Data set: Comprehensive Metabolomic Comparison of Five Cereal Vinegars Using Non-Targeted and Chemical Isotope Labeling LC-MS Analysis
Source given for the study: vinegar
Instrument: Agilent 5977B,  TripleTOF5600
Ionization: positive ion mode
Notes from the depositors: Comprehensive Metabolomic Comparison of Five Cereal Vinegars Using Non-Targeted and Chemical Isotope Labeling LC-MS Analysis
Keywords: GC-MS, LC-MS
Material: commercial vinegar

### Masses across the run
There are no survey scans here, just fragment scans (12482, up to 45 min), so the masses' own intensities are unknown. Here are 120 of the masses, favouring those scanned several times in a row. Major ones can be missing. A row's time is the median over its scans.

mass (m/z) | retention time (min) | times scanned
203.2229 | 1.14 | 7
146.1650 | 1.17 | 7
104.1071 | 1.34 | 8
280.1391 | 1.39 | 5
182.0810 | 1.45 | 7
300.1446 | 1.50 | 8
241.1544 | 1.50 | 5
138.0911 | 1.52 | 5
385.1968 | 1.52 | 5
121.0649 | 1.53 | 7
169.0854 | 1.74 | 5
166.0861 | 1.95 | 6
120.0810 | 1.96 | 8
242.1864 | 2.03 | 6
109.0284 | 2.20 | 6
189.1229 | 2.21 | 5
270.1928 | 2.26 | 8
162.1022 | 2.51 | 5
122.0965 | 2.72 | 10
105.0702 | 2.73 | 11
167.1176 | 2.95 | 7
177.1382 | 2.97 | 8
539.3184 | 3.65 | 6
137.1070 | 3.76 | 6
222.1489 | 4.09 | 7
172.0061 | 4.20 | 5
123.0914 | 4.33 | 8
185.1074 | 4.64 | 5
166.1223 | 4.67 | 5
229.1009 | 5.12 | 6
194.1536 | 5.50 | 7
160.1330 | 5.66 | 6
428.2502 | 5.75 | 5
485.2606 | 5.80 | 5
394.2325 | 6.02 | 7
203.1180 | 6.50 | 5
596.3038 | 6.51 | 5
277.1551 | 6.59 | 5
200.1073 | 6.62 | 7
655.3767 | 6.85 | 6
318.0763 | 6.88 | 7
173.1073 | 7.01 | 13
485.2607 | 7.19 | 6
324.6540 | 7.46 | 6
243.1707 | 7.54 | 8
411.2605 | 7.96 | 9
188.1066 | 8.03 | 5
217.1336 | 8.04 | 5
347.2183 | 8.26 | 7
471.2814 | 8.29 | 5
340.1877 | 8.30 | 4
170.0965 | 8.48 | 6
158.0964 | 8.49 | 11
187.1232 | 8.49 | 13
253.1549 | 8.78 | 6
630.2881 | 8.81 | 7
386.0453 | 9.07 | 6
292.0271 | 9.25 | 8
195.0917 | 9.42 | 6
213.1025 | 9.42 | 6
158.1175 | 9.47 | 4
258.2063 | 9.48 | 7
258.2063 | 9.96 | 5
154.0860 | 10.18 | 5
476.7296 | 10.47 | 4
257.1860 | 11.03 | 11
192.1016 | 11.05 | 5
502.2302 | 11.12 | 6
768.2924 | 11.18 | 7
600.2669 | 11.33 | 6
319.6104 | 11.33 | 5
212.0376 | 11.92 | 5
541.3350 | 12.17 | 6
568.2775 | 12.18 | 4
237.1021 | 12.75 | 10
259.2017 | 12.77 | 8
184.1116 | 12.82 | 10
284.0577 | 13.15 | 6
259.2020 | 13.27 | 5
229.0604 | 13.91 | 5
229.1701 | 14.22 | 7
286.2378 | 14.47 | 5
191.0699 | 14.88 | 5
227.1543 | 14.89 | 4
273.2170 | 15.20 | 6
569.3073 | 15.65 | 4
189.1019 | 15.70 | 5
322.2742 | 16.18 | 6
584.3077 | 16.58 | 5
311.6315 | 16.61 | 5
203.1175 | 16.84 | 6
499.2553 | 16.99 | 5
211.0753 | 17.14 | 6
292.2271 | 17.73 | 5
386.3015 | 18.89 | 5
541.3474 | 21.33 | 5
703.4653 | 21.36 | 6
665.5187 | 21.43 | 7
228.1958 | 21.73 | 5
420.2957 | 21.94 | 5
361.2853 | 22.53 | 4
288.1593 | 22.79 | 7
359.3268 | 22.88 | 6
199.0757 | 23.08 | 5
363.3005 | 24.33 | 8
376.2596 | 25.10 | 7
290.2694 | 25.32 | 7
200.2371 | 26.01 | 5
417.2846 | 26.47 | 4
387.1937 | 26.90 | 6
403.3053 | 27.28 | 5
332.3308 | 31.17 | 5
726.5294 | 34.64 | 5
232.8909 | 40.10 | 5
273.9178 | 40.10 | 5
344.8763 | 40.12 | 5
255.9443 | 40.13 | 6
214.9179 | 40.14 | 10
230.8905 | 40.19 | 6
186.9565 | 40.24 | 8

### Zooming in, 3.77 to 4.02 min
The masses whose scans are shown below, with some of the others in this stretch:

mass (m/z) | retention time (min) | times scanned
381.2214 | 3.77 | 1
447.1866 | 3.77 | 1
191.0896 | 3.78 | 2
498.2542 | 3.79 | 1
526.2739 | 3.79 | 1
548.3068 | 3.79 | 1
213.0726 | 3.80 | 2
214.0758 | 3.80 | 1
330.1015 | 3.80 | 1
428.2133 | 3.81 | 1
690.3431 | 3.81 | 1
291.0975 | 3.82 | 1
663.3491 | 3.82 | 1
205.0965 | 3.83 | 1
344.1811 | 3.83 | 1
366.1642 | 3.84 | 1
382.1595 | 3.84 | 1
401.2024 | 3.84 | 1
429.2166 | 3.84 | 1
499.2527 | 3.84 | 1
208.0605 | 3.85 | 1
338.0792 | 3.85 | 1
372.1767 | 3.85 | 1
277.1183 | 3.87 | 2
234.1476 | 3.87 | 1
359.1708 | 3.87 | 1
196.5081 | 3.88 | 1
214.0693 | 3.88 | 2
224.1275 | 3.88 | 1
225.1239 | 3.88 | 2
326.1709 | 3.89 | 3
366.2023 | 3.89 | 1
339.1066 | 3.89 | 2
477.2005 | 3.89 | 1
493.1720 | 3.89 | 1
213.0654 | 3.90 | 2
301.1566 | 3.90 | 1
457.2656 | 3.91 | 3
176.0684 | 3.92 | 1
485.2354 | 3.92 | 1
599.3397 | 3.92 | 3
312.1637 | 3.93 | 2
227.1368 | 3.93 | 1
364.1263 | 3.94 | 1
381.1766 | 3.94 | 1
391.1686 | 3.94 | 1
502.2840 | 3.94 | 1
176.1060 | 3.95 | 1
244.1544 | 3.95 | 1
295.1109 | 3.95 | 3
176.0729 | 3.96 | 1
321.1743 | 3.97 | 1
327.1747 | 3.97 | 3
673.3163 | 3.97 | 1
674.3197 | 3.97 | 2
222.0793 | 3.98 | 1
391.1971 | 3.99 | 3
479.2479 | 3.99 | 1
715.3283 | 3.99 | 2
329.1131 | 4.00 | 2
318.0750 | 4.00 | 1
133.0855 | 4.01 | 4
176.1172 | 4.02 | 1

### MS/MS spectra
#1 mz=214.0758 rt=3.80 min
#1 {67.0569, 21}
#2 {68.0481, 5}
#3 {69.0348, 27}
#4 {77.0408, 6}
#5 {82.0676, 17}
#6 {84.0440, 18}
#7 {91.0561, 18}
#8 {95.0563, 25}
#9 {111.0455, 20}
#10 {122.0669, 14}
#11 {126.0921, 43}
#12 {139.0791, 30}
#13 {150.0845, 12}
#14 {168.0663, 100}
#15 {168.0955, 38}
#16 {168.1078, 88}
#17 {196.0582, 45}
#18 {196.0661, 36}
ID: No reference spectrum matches. No formula scored well. Losses from the precursor: H2O to 196.0661. Small ions: 126.0921 C7H12NO+, 69.0348 C4H5O+.

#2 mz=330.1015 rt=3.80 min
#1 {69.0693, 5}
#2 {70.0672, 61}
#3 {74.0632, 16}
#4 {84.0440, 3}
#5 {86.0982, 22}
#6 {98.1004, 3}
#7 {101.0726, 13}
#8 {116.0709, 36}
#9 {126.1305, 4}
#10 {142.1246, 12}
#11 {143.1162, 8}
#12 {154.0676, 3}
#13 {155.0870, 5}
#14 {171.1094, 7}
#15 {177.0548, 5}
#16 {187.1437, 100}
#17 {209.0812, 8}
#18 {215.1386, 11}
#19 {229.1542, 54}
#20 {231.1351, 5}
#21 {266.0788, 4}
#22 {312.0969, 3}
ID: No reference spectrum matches. No formula scored well. Small ions: 116.0709 C5H10NO2+, 69.0693 C5H9+.

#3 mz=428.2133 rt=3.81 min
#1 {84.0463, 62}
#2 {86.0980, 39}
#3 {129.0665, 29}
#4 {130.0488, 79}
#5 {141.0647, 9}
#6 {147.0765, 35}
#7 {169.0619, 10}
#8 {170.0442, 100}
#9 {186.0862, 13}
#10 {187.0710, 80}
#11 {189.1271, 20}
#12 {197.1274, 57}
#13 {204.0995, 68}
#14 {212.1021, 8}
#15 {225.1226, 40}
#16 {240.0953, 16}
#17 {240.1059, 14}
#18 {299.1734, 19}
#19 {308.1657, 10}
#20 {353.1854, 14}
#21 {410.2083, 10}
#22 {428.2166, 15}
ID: Likely formula C18H29N5O7 ([M+H]+, ion C18H30N5O7+). Estimated probability 0.97. Class: Polypeptides.
Peak assignments: 428.2166 = C18H30N5O7+ precursor; 299.1734 = C13H23N4O4+; 240.0953 = C5H14N5O6+; 212.1021 = C9H14N3O3+; 204.0995 = C7H14N3O4+; 197.1274 = C8H15N5O+•; 189.1271 = C13H17O+; 187.0710 = C7H11N2O4+; 169.0619 = C7H9N2O3+; 147.0765 = C5H11N2O3+; 129.0665 = C5H9N2O2+

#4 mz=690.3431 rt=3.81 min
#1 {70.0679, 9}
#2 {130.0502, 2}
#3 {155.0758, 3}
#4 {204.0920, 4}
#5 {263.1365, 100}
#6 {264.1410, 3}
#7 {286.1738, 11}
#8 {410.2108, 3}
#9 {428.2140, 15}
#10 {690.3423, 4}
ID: Tentative composition C32H48N7O10+. Estimated probability 0.62.
Peak assignments: 690.3423 = C32H48N7O10+ precursor; 286.1738 = C8H24N5O6+; 263.1365 = C9H19N4O5+

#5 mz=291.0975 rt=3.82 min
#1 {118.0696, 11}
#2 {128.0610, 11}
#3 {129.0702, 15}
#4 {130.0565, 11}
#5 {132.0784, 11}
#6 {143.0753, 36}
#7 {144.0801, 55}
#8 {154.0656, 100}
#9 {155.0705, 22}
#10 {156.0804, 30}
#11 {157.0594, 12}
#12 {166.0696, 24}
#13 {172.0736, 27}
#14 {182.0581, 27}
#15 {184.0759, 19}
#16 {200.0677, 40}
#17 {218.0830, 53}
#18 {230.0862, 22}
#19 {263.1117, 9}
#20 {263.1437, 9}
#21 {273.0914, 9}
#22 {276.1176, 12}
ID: Likely formula C14H14N2O5 ([M+H]+, ion C14H15N2O5+). Estimated probability 0.80.
Peak assignments: 218.0830 = C12H12NO3+ (C2H3NO2 lost); 200.0677 = C9H12O5+•; 184.0759 = C12H10NO+; 182.0581 = C9H10O4+•; 156.0804 = C11H10N+; 154.0656 = C11H8N+; 144.0801 = C10H10N+; 129.0702 = C10H9+

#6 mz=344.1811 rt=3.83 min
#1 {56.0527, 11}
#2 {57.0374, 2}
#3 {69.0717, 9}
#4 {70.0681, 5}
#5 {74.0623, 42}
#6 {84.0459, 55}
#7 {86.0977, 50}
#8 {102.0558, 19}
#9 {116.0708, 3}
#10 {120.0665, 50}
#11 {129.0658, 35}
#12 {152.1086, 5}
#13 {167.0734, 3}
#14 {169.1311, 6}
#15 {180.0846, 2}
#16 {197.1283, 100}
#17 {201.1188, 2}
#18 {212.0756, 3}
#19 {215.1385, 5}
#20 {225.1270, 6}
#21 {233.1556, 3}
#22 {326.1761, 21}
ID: Composition C15H26N3O6+; not identified further. Estimated probability 1.00.
Peak assignments: 215.1385 = C10H19N2O3+; 197.1283 = C10H17N2O2+; 129.0658 = C5H9N2O2+; 120.0665 = C4H10NO3+; 102.0558 = C4H8NO2+; 86.0977 = C5H12N+

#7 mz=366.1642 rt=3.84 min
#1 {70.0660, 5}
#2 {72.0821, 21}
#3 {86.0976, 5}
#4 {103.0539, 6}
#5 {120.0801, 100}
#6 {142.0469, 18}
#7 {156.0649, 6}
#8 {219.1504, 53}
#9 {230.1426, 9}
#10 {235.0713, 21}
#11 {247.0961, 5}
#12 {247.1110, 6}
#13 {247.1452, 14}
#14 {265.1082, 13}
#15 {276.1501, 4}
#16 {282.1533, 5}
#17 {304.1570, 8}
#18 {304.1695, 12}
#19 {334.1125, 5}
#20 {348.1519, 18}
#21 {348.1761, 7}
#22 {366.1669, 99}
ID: Composition C15H25N3NaO6+; not identified further. This ion alone may not settle the call. Estimated probability 0.97.
Peak assignments: 366.1669 = C15H25N3NaO6+ precursor; 348.1519 = C15H23N3NaO5+ (H2O lost); 265.1082 = C14H17O5+; 247.1452 = C14H19N2O2+; 235.0713 = C9H12N2NaO4+; 219.1504 = C13H19N2O+; 156.0649 = C7H10NO3+; 120.0801 = C8H10N+; 103.0539 = C8H7+; 86.0976 = C5H12N+; 72.0821 = C4H10N+; 70.0660 = C4H8N+

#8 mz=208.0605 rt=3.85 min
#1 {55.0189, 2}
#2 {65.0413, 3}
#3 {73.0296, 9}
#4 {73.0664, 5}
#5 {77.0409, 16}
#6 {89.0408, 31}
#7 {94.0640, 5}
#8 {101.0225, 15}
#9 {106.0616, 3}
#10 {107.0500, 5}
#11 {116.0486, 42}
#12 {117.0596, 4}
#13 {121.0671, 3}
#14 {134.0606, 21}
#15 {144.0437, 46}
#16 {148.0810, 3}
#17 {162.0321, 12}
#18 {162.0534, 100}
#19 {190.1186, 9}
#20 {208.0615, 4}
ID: Tentative composition C10H10NO4+. The call may need more than this one scan.

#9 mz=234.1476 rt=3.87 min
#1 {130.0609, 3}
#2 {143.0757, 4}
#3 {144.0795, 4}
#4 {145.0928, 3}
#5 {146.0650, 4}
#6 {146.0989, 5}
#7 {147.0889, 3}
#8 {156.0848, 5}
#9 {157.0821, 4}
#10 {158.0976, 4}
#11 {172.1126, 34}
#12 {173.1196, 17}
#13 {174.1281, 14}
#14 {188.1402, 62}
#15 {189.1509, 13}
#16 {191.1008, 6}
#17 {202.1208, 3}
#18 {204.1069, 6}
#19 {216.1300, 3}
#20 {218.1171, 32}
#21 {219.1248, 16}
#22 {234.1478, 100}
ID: Tentative composition C14H20NO2+. Estimated probability 0.81.
Peak assignments: 234.1478 = C14H20NO2+ precursor; 219.1248 = C13H17NO2+•; 218.1171 = C13H16NO2+ (CH4 lost); 189.1509 = C13H19N+•; 174.1281 = C12H16N+ (C2H4O2 lost); 173.1196 = C12H15N+•; 172.1126 = C12H14N+ (C2H6O2 lost); 158.0976 = C11H12N+ (C3H8O2 lost)

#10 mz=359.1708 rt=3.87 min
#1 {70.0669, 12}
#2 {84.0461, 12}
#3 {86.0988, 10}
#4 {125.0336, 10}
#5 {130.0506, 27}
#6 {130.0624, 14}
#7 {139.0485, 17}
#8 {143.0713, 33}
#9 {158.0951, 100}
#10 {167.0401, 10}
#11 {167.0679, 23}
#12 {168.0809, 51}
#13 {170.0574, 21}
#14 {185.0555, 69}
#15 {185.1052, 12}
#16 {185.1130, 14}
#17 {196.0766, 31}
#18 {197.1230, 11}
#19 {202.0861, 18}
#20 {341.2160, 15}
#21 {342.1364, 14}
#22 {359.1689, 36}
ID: Likely formula C18H22N4O4 ([M+H]+, ion C18H23N4O4+). Estimated probability 0.93. Class: Carboxylic acids and derivatives.
Candidates for C18H22N4O4 [M+H]+, with the chance of each: CC1NC(C(=O)NC(CCC(N)=O)C(=O)O)Cc2c1[nH]c1ccccc21 (in silico), p=0.18; none of these, p=0.82
Peak assignments: 359.1689 = C18H23N4O4+ precursor; 202.0861 = C12H12NO2+; 196.0766 = C13H10NO+; 185.0555 = C7H9N2O4+; 170.0574 = C6H8N3O3+; 168.0809 = C12H10N+; 143.0713 = C7H11O3+; 130.0624 = C4H8N3O2+; 130.0506 = C5H8NO3+

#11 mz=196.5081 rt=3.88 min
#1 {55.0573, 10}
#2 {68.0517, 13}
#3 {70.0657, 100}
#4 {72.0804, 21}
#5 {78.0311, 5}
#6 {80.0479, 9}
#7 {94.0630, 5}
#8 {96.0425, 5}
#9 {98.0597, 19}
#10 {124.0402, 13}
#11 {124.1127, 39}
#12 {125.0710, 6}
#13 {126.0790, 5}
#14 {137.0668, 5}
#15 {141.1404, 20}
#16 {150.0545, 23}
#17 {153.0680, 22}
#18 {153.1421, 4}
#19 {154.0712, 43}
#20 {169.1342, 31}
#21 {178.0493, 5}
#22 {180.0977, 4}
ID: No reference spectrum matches. No formula scored well.

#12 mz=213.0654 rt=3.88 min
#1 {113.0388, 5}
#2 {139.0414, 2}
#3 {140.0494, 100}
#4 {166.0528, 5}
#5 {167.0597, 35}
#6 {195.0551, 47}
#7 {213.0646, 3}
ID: Likely formula C12H8N2O2 ([M+H]+, ion C12H9N2O2+). Estimated probability 0.99.
Peak assignments: 213.0646 = C12H9N2O2+ precursor; 195.0551 = C12H7N2O+ (H2O lost); 167.0597 = C11H7N2+ (CH2O2 lost); 140.0494 = C10H6N+ (C2H3NO2 lost); 113.0388 = C9H5+

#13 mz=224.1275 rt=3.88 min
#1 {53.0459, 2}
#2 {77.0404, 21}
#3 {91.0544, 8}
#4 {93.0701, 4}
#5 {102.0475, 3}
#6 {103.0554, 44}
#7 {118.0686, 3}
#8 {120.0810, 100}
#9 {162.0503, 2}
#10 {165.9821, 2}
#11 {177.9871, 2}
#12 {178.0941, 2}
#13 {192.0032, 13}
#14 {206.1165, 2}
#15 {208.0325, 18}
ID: Composition C12H18NO3+; not identified further. Estimated probability 1.00.
Peak assignments: 120.0810 = C8H10N+; 103.0554 = C8H7+; 93.0701 = C7H9+; 91.0544 = C7H7+

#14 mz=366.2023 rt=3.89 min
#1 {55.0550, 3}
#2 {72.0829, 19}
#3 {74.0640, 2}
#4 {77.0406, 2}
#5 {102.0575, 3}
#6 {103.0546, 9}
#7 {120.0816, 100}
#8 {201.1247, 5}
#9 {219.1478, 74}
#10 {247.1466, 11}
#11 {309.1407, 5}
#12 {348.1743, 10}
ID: Likely formula C18H27N3O5 ([M+H]+, ion C18H28N3O5+). Estimated probability 0.98. Class: Polypeptides.
Candidates for C18H27N3O5 [M+H]+, with the chance of each: Phe-Val-Thr, CC(C)C(NC(=O)C(N)Cc1ccccc1)C(=O)NC(C(=O)O)C(C)O, p=0.21; Val-Phe-Thr, CC(C)C(N)C(=O)NC(Cc1ccccc1)C(=O)NC(C(=O)O)C(C)O, p=0.06; none of these, p=0.73
Peak assignments: 247.1466 = C14H19N2O2+; 201.1247 = C9H17N2O3+; 120.0816 = C8H10N+; 103.0546 = C8H7+

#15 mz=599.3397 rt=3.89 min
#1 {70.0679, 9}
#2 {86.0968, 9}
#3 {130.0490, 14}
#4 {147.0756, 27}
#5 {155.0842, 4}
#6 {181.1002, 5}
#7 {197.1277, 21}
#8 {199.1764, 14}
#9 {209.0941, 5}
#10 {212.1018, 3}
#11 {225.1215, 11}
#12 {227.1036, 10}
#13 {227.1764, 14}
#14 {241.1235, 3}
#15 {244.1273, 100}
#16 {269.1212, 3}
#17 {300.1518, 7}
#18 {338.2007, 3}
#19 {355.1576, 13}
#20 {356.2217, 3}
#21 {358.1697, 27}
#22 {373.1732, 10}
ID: Likely formula C27H46N6O9 ([M+H]+, ion C27H47N6O9+). Estimated probability 0.89. Class: Polypeptides. This scan alone may not settle the call.
Peak assignments: 373.1732 = C15H25N4O7+; 355.1576 = C10H23N6O8+; 244.1273 = C5H18N5O6+; 227.1764 = C12H23N2O2+; 209.0941 = C10H13N2O3+; 86.0968 = C5H12N+

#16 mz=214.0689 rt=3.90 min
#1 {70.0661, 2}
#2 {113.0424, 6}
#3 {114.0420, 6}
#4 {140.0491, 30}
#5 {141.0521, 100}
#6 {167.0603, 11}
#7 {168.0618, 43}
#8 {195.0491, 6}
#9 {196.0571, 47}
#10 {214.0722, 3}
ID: Composition C12H9N2O2+; not identified further. The selected precursor is its M+1 isotope peak.

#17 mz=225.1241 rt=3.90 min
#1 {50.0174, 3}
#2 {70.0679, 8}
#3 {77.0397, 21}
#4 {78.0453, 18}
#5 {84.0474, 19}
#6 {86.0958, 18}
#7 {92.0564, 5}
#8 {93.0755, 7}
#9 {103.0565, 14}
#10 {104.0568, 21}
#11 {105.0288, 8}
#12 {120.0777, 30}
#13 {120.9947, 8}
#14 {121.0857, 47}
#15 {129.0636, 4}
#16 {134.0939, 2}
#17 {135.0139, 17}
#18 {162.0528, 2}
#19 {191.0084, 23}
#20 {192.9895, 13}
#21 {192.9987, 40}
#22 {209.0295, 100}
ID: Tentative composition C11H17N2O3+. This scan alone may not settle the call. Much of the strong signal is not assigned to this ion.

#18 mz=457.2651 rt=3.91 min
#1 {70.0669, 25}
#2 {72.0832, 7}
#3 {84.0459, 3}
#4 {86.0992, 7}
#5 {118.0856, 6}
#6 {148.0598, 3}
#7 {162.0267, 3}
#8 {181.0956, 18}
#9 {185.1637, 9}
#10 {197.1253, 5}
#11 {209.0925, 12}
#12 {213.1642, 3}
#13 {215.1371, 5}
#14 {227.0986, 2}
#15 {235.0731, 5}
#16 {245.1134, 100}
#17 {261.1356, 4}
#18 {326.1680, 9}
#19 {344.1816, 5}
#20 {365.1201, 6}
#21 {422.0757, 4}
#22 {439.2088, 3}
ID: Likely formula C21H36N4O7 ([M+H]+, ion C21H37N4O7+). Estimated probability 0.96.
Peak assignments: 344.1816 = C15H26N3O6+; 245.1134 = C10H17N2O5+; 235.0731 = C11H11N2O4+; 209.0925 = C10H13N2O3+; 197.1253 = C5H17N4O4+

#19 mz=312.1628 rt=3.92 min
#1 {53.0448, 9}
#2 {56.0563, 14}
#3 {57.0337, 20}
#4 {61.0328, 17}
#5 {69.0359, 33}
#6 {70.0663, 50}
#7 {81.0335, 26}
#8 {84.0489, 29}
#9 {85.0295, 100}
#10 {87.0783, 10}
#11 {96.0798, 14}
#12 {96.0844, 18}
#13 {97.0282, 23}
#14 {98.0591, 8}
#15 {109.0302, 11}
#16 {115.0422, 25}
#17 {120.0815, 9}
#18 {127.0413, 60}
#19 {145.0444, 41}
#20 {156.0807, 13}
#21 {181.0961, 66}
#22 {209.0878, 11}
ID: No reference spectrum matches. No formula scored well. Small ions: 120.0815 C8H10N+, 85.0295 C4H5O2+, 70.0663 C4H8N+, 57.0337 C3H5O+. Often a marker: 70.0663 (proline immonium); isomers are possible.

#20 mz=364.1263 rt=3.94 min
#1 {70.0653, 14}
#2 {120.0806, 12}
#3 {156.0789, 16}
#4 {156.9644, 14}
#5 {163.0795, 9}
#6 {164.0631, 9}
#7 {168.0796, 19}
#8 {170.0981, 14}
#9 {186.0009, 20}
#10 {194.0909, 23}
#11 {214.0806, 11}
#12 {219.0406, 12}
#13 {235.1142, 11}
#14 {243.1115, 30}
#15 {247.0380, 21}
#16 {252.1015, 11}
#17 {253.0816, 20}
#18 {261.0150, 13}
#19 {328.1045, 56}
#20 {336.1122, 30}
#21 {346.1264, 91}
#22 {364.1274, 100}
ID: Tentative composition C15H23KN3O5+. This ion alone may not settle the call. Estimated probability 0.89.
Peak assignments: 364.1274 = C15H23KN3O5+ precursor; 328.1045 = C15H19KN3O3+ (2 H2O lost); 253.0816 = C11H13N2O5+; 252.1015 = C11H19KNO3+; 247.0380 = C11H12KO4+; 243.1115 = C9H20KN2O3+; 219.0406 = C8H10KN3O2+•; 170.0981 = C12H12N+; 168.0796 = C7H15KNO+; 164.0631 = C13H8+•; 156.9644 = C2H2KN2O4+; 156.0789 = C6H15KNO+; 120.0806 = C8H10N+; 70.0653 = C4H8N+

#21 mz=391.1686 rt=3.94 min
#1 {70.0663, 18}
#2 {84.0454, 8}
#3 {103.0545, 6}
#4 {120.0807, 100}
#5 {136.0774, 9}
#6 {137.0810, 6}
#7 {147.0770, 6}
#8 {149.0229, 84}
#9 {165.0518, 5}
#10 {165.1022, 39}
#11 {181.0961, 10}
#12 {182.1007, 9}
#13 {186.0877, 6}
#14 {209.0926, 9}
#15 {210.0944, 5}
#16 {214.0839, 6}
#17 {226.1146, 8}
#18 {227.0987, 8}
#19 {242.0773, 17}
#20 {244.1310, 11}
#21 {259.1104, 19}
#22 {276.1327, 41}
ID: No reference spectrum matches. No formula scored well. Small ions: 120.0807 C8H10N+, 103.0545 C8H7+, 84.0454 C4H6NO+, 70.0663 C4H8N+. Often a marker: 120.0807 (phenylalanine immonium), 70.0663 (proline immonium); isomers are possible.

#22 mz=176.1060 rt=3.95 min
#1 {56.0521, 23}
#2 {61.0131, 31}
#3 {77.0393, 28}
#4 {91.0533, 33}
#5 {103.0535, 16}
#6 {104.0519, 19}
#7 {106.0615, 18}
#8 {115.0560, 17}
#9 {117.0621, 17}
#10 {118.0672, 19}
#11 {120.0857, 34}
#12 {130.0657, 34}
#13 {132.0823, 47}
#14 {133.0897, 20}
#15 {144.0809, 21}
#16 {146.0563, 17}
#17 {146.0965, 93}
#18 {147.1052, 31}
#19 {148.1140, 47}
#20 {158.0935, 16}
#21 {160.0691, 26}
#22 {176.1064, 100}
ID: Composition C11H14NO+; not identified further. May be an in-source fragment. Estimated probability 0.97.
Peak assignments: 176.1064 = C11H14NO+ precursor; 147.1052 = C10H13N+•; 146.0965 = C10H12N+ (CH2O lost); 144.0809 = C10H10N+ (CH4O lost); 133.0897 = C9H11N+•; 132.0823 = C9H10N+ (C2H4O lost); 130.0657 = C9H8N+ (C2H6O lost); 103.0535 = C8H7+ (C3H7NO lost); 91.0533 = C7H7+ (C4H7NO lost); 77.0393 = C6H5+ (C5H9NO lost)

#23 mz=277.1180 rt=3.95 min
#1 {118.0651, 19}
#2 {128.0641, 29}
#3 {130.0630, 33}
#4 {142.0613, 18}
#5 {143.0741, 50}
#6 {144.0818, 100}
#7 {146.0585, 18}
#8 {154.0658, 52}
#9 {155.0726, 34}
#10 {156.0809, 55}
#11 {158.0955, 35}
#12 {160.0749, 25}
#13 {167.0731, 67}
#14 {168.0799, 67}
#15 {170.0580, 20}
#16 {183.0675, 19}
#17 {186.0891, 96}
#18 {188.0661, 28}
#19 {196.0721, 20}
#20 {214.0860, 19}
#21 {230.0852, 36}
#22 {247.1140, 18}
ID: Composition C14H17N2O4+; not identified further. Estimated probability 0.94.
Peak assignments: 214.0860 = C13H12NO2+ (CH5NO2 lost); 183.0675 = C12H9NO+•; 170.0580 = C8H10O4+•; 167.0731 = C12H9N+•; 156.0809 = C11H10N+; 155.0726 = C11H9N+•; 154.0658 = C11H8N+; 144.0818 = C10H10N+; 143.0741 = C10H9N+•; 118.0651 = C8H8N+

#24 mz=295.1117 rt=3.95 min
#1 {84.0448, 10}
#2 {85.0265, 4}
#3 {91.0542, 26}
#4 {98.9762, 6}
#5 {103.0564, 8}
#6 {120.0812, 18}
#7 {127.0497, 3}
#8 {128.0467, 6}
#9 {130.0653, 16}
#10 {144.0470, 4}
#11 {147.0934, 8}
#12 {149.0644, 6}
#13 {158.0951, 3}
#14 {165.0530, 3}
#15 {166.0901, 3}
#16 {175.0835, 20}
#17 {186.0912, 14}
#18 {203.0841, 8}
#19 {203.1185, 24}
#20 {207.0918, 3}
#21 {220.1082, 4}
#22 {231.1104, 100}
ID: Likely formula C14H18N2O3S ([M+H]+, ion C14H19N2O3S+). Much of the strong signal is not assigned to this ion.

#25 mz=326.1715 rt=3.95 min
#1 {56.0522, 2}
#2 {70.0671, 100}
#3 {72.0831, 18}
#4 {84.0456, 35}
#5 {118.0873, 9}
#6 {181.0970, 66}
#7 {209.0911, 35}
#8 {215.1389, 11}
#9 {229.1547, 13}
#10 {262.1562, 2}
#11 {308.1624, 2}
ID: Composition C15H24N3O5+; not identified further.

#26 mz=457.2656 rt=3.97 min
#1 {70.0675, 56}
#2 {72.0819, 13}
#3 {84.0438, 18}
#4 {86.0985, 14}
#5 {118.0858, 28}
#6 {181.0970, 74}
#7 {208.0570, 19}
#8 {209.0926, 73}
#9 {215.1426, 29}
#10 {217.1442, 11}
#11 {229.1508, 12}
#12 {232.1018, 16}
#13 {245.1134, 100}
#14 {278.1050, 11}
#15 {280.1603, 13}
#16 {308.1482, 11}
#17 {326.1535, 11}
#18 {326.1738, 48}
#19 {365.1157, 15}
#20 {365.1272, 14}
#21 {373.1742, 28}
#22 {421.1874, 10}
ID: Tentative composition C21H37N4O7+. Estimated probability 0.79.
Peak assignments: 373.1742 = C15H25N4O7+ (C6H12 lost); 245.1134 = C10H17N2O5+; 232.1018 = C16H12N2+•; 215.1426 = C15H19O+; 209.0926 = C10H13N2O3+; 208.0570 = C5H10N3O6+; 181.0970 = C9H13N2O2+; 118.0858 = C5H12NO2+; 84.0438 = C4H6NO+; 72.0819 = C4H10N+

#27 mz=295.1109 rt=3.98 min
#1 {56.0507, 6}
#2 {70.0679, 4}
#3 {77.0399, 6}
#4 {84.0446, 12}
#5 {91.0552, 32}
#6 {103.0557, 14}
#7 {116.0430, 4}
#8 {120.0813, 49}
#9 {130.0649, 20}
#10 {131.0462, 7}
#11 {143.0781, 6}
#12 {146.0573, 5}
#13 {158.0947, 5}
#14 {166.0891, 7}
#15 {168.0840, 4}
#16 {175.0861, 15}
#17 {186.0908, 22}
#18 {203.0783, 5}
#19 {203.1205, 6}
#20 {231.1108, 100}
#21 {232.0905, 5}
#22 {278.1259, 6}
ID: Likely formula C14H18N2O3S ([M+H]+, ion C14H19N2O3S+). Estimated probability 0.96. Class: Carboxylic acids and derivatives.
Peak assignments: 186.0908 = C12H12NO+; 175.0861 = C10H11N2O+; 131.0462 = C4H7N2O3+; 130.0649 = C9H8N+; 120.0813 = C8H10N+; 91.0552 = C7H7+; 84.0446 = C4H6NO+; 77.0399 = C6H5+; 56.0507 = C3H6N+

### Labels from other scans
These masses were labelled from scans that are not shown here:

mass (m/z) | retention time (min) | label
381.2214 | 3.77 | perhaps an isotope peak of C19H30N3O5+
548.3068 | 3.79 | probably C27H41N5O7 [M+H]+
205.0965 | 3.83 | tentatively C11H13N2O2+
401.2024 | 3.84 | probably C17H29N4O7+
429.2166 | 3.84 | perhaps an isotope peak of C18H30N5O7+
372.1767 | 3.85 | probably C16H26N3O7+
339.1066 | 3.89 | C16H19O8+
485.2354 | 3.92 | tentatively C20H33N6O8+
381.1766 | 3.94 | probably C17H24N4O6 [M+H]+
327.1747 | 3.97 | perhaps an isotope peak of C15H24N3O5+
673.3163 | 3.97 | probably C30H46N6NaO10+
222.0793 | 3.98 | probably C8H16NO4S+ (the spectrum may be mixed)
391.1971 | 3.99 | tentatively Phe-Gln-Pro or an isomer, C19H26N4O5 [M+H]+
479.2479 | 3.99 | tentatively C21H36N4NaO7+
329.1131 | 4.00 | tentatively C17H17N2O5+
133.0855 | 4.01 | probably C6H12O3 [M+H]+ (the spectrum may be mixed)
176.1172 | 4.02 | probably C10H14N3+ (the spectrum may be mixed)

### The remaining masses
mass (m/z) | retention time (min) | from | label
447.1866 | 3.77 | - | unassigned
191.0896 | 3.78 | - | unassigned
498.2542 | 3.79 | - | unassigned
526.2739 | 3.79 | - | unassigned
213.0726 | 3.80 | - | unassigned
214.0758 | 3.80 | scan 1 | unassigned
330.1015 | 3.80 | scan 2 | unassigned
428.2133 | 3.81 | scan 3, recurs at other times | probably C18H29N5O7 [M+H]+ (perhaps background, or a peak's tail)
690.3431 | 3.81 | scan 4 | tentatively C32H48N7O10+
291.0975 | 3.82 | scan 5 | probably C14H14N2O5 [M+H]+
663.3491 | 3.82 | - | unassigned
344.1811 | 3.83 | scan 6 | C15H26N3O6+
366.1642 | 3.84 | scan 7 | probably C15H25N3NaO6+
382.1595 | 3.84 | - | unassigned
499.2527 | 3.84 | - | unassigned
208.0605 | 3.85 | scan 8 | tentatively C10H10NO4+
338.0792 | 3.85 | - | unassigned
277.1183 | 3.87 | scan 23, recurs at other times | C14H17N2O4+ (perhaps background, or a peak's tail)
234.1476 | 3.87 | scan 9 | tentatively C14H20NO2+
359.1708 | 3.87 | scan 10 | probably C18H22N4O4 [M+H]+
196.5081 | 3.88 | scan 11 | unassigned
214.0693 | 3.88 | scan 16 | perhaps an isotope peak of C12H9N2O2+
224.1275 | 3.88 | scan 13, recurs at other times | C12H18NO3+ (perhaps background, or a peak's tail)
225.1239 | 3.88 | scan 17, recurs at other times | tentatively C11H17N2O3+ (the spectrum may be mixed) (perhaps background, or a peak's tail)
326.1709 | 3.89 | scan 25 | probably C15H24N3O5+
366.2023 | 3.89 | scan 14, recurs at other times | probably C18H27N3O5 [M+H]+ (perhaps background, or a peak's tail)
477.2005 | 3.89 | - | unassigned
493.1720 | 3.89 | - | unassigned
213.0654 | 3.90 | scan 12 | probably C12H8N2O2 [M+H]+
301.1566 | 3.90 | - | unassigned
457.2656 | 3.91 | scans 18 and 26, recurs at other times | probably C21H36N4O7 [M+H]+ (perhaps background, or a peak's tail)
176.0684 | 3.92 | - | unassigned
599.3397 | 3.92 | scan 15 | probably C27H46N6O9 [M+H]+
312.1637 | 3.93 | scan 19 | unassigned
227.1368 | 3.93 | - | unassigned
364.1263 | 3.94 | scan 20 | tentatively C15H23KN3O5+
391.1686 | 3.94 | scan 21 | unassigned
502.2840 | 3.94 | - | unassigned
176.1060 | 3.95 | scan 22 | C11H14NO+
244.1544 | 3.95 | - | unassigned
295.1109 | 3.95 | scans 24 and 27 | probably C14H18N2O3S [M+H]+ (the spectrum may be mixed)
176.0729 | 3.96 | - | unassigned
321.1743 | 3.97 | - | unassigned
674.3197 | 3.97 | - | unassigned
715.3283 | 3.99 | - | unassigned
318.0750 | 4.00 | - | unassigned